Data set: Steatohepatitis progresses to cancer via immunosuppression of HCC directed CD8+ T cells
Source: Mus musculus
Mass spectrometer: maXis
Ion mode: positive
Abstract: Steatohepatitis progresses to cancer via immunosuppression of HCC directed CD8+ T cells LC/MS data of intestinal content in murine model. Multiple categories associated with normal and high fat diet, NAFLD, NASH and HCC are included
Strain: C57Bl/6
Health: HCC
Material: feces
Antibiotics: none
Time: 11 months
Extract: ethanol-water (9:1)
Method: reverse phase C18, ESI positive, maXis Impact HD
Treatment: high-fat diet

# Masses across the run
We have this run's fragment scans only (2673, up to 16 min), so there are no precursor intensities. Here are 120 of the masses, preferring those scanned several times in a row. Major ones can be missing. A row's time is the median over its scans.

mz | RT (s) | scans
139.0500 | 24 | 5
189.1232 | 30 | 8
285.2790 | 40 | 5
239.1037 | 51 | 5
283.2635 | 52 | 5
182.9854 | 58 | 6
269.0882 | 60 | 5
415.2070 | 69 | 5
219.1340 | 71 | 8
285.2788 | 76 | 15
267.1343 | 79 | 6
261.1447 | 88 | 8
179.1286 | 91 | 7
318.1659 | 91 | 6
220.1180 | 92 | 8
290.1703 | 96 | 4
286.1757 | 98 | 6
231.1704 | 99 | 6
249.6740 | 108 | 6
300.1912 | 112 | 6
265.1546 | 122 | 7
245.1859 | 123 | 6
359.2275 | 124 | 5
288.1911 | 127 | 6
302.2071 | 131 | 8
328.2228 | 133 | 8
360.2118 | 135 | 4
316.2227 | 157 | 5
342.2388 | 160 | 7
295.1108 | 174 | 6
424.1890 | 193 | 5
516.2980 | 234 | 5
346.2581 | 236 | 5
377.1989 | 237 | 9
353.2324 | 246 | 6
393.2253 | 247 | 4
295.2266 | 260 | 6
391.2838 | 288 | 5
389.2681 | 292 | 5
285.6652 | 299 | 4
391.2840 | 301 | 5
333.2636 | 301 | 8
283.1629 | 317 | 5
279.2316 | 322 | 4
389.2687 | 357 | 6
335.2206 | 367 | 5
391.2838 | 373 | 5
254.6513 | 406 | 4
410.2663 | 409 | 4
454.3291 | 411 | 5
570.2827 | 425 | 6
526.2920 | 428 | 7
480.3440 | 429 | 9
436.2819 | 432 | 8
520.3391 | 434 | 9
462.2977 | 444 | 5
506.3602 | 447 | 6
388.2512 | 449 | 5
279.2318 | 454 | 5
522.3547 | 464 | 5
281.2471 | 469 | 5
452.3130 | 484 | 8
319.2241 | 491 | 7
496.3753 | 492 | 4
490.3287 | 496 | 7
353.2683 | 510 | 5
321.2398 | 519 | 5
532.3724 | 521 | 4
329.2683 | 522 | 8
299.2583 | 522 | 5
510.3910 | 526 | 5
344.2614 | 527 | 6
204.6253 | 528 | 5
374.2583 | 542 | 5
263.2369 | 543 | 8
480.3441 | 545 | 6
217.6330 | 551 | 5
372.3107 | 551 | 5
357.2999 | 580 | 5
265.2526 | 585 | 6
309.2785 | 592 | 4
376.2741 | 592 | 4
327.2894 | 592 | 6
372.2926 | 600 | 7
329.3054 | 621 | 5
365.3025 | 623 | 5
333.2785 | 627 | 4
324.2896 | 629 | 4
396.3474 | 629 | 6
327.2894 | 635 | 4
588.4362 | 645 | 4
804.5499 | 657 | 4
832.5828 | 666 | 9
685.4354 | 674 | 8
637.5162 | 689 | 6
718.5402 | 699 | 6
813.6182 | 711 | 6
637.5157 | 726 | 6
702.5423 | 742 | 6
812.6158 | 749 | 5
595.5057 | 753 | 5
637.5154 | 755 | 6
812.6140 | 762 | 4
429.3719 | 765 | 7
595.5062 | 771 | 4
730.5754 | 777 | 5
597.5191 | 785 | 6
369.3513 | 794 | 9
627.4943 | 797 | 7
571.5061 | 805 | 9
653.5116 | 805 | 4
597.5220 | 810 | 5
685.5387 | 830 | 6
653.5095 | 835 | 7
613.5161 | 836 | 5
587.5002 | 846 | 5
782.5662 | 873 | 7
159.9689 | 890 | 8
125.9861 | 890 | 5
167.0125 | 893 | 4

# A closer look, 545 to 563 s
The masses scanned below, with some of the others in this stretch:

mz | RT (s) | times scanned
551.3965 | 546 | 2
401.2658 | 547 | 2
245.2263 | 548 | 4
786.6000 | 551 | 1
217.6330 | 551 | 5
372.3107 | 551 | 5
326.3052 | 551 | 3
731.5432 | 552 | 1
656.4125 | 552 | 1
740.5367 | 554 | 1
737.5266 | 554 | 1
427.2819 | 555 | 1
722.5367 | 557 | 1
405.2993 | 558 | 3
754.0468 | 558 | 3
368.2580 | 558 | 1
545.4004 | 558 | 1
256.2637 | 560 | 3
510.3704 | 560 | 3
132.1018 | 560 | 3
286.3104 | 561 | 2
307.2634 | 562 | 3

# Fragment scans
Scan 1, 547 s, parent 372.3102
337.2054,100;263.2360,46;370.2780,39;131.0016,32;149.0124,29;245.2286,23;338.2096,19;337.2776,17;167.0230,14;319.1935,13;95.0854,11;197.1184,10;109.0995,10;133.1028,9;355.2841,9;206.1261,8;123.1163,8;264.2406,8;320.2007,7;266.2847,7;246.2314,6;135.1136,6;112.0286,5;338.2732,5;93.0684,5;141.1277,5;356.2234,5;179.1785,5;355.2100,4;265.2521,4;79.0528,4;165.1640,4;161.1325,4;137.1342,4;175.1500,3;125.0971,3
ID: Ion formula probably C21H42NO4+. A better scan would help confirm this. Some main peaks are unassigned, so the spectrum may be mixed.

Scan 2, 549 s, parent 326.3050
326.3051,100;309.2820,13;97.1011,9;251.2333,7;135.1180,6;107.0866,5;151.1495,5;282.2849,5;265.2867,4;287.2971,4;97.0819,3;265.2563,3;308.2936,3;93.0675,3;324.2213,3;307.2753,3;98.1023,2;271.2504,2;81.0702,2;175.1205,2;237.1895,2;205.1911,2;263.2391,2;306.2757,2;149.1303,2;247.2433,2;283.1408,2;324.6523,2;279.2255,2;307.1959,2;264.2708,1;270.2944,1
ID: The ion is C20H40NO2+.

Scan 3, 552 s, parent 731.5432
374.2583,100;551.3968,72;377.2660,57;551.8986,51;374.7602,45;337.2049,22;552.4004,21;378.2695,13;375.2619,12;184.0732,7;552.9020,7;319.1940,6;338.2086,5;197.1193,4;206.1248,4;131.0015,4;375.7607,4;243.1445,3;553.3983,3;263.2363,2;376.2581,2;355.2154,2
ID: The ion is C42H76NaO8+.

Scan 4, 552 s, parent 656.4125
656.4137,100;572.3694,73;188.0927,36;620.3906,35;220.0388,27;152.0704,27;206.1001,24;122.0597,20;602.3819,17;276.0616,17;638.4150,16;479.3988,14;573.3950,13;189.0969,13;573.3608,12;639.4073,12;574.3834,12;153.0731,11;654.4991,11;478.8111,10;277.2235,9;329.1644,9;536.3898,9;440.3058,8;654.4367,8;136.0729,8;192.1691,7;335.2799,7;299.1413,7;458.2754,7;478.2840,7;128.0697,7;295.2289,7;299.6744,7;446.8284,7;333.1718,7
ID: Losses from the precursor: 2 H2O to 620.3906, 3 H2O to 602.3819. Low-mass fragments fit 152.0704 C8H10NO2+, 122.0597 C7H8NO+.

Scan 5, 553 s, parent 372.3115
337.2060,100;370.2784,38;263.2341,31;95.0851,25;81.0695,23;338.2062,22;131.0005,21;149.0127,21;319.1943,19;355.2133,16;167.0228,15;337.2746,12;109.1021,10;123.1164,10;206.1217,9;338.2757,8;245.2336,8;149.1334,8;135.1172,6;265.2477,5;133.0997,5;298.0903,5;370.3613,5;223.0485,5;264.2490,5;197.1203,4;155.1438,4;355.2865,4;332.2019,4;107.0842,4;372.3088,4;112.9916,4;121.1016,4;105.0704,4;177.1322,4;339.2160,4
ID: Ion formula probably C21H42NO4+. A better scan would help confirm this. Some main peaks are unassigned, so the spectrum may be mixed.

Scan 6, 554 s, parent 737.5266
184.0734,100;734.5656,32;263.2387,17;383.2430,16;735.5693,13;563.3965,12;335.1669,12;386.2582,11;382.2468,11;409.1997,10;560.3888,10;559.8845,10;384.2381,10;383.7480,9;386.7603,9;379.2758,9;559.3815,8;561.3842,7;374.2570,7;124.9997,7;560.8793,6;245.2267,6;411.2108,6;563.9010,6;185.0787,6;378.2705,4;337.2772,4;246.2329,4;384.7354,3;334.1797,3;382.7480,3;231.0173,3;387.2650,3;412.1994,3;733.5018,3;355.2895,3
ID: Tentatively the lipid SM 36:6;O3 (C41H73N2O7P, [M+H]+).
Assigned peaks: 124.9997 C2H6O4P+; 184.0734 C5H15NO4P+; 245.2267 C18H29+; 409.1997 C21H32NO5P+•; 563.3965 C32H56N2O4P+

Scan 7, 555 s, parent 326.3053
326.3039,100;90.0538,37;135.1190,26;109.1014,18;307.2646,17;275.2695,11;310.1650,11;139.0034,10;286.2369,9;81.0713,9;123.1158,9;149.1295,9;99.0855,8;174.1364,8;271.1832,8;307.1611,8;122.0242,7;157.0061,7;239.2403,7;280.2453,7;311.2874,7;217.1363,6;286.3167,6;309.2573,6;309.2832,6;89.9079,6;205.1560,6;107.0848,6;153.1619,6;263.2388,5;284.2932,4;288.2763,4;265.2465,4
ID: The ion is C20H40NO2+.

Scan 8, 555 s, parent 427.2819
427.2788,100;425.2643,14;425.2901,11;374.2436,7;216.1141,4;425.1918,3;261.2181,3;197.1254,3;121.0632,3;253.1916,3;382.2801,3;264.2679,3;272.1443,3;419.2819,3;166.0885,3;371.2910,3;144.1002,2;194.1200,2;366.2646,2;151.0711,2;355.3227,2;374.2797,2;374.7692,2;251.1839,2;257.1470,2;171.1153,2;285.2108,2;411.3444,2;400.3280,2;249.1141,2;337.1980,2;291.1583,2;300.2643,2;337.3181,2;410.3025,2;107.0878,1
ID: Ion formula probably C25H40NaO4+. This ion alone may not settle the call.

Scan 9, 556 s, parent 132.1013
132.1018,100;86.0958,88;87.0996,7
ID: Likely formula C6H13NO2 ([M+H]+, ion C6H14NO2+). Likely class: Carboxylic acids and derivatives.
Chance of each structure for C6H13NO2 [M+H]+: Leucine, CC(C)CC(N)C(=O)O 0.28; Isoleucine, CCC(C)C(N)C(=O)O 0.08; none of these 0.64
Assigned peaks: 86.0958 C5H12N+; 132.1018 C6H14NO2+ (precursor)

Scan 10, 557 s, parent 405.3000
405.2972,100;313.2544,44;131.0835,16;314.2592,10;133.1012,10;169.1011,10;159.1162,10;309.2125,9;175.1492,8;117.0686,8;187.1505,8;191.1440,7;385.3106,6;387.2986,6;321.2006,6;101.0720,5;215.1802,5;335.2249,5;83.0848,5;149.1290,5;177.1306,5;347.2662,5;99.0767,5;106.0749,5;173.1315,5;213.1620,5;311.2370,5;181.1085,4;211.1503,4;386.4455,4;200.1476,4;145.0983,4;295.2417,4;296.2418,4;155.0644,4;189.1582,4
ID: Ion formula probably C25H41O4+.

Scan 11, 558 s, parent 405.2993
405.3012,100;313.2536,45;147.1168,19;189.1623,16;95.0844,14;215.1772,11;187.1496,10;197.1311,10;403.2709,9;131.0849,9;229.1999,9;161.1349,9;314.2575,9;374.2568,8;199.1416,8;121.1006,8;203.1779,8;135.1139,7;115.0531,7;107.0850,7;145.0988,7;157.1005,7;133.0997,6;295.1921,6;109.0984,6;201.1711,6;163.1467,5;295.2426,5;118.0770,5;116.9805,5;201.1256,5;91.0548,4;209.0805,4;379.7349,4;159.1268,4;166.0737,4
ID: Likely formula C25H40O4 ([M+H]+, ion C25H41O4+).

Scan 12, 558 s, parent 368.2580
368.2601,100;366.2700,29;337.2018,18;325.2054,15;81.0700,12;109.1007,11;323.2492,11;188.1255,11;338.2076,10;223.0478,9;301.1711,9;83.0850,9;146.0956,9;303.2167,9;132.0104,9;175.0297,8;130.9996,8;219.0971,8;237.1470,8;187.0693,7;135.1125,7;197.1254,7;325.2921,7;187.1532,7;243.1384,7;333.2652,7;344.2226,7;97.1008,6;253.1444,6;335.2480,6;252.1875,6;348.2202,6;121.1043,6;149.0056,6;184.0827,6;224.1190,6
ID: Low-mass fragments fit 135.1125 C5H15N2O2+, 109.1007 C8H13+, 97.1008 C7H13+, 83.0850 C6H11+, 81.0700 C6H9+.

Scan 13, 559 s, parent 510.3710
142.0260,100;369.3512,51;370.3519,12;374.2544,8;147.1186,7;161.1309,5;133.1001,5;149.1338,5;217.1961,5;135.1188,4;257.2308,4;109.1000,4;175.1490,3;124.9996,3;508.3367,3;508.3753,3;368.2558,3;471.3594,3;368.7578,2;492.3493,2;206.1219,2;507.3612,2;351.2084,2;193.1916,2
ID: Tentatively CC(C)CCCC(C)C1CCC2C3CC=C4CC(OP(=O)(O)OCCN)CCC4(C)C3CCC12C or a related isomer (C29H52NO4P, [M+H]+). A better scan would help confirm this.
Chance of each structure for C29H52NO4P [M+H]+: CC(C)CCCC(C)C1CCC2C3CC=C4CC(OP(=O)(O)OCCN)CCC4(C)C3CCC12C 0.39; none of these 0.61
Assigned peaks: 133.1001 C10H13+; 142.0260 C2H9NO4P+; 369.3512 C27H45+

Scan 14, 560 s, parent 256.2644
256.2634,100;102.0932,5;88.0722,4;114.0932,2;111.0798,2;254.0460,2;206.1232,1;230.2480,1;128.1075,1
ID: Ion formula probably C16H34NO+. A better scan would help confirm this.

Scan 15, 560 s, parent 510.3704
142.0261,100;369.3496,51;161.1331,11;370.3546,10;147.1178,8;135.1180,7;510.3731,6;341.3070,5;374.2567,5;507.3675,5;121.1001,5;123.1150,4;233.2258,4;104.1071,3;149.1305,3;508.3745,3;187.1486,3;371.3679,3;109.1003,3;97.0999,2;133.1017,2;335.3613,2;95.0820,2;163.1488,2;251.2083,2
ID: Level 3: C29H52NO4P | [M+H]+ | CC(C)CCCC(C)C1CCC2C3CC=C4CC(OP(=O)(O)OCCN)CCC4(C)C3CCC12C or isomer.
Assigned peaks: 109.1003 C8H13+; 121.1001 C9H13+; 133.1017 C10H13+; 142.0261 C2H9NO4P+; 161.1331 C12H17+; 163.1488 C12H19+; 187.1486 C14H19+; 233.2258 C17H29+; 369.3496 C27H45+; 510.3731 C29H53NO4P+ (precursor)

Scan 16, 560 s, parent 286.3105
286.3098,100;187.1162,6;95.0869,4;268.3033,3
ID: Ion formula probably C18H40NO+.

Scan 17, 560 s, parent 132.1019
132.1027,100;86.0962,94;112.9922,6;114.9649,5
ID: Likely formula C6H13NO2 ([M+H]+, ion C6H14NO2+). Likely class: Carboxylic acids and derivatives.
Assigned peaks: 86.0962 C5H12N+; 132.1027 C6H14NO2+ (precursor)

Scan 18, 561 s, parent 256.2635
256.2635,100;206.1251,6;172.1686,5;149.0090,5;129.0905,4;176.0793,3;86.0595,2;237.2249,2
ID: The ion is C16H34NO+. A better scan would help confirm this.

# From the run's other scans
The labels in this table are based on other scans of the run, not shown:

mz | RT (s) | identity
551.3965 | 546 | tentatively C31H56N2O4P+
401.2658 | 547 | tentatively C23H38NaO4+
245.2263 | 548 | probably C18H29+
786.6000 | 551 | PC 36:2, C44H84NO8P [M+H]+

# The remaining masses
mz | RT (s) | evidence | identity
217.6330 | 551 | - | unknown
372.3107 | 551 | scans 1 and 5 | tentatively C21H42NO4+ (the spectrum may be mixed)
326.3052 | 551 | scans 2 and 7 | probably C20H40NO2+
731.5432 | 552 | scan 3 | probably C42H76NaO8+
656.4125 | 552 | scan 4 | unknown
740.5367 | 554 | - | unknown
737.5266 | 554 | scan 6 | tentatively SM 36:6;O3, C41H73N2O7P [M+H]+
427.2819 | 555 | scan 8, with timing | probably [M+Na]+ of the molecule that gives 405.2993 (C25H40O4)
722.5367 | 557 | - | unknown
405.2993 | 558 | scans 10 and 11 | probably C25H40O4 [M+H]+
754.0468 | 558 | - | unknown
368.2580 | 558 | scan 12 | unknown
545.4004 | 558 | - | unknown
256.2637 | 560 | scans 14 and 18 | tentatively C16H34NO+
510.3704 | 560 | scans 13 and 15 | tentatively CC(C)CCCC(C)C1CCC2C3CC=C4CC(OP(=O)(O)OCCN)CCC4(C)C3CCC12C or an isomer, C29H52NO4P [M+H]+
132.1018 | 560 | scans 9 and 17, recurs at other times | probably C6H13NO2 [M+H]+ (perhaps background, or a peak's tail)
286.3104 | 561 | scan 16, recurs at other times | tentatively C18H40NO+ (perhaps background, or a peak's tail)
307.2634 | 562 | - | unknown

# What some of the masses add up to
- At 558 s, 2 masses probably come from one molecule, C25H40O4: 405.2993 [M+H]+ and 427.2819 [M+Na]+.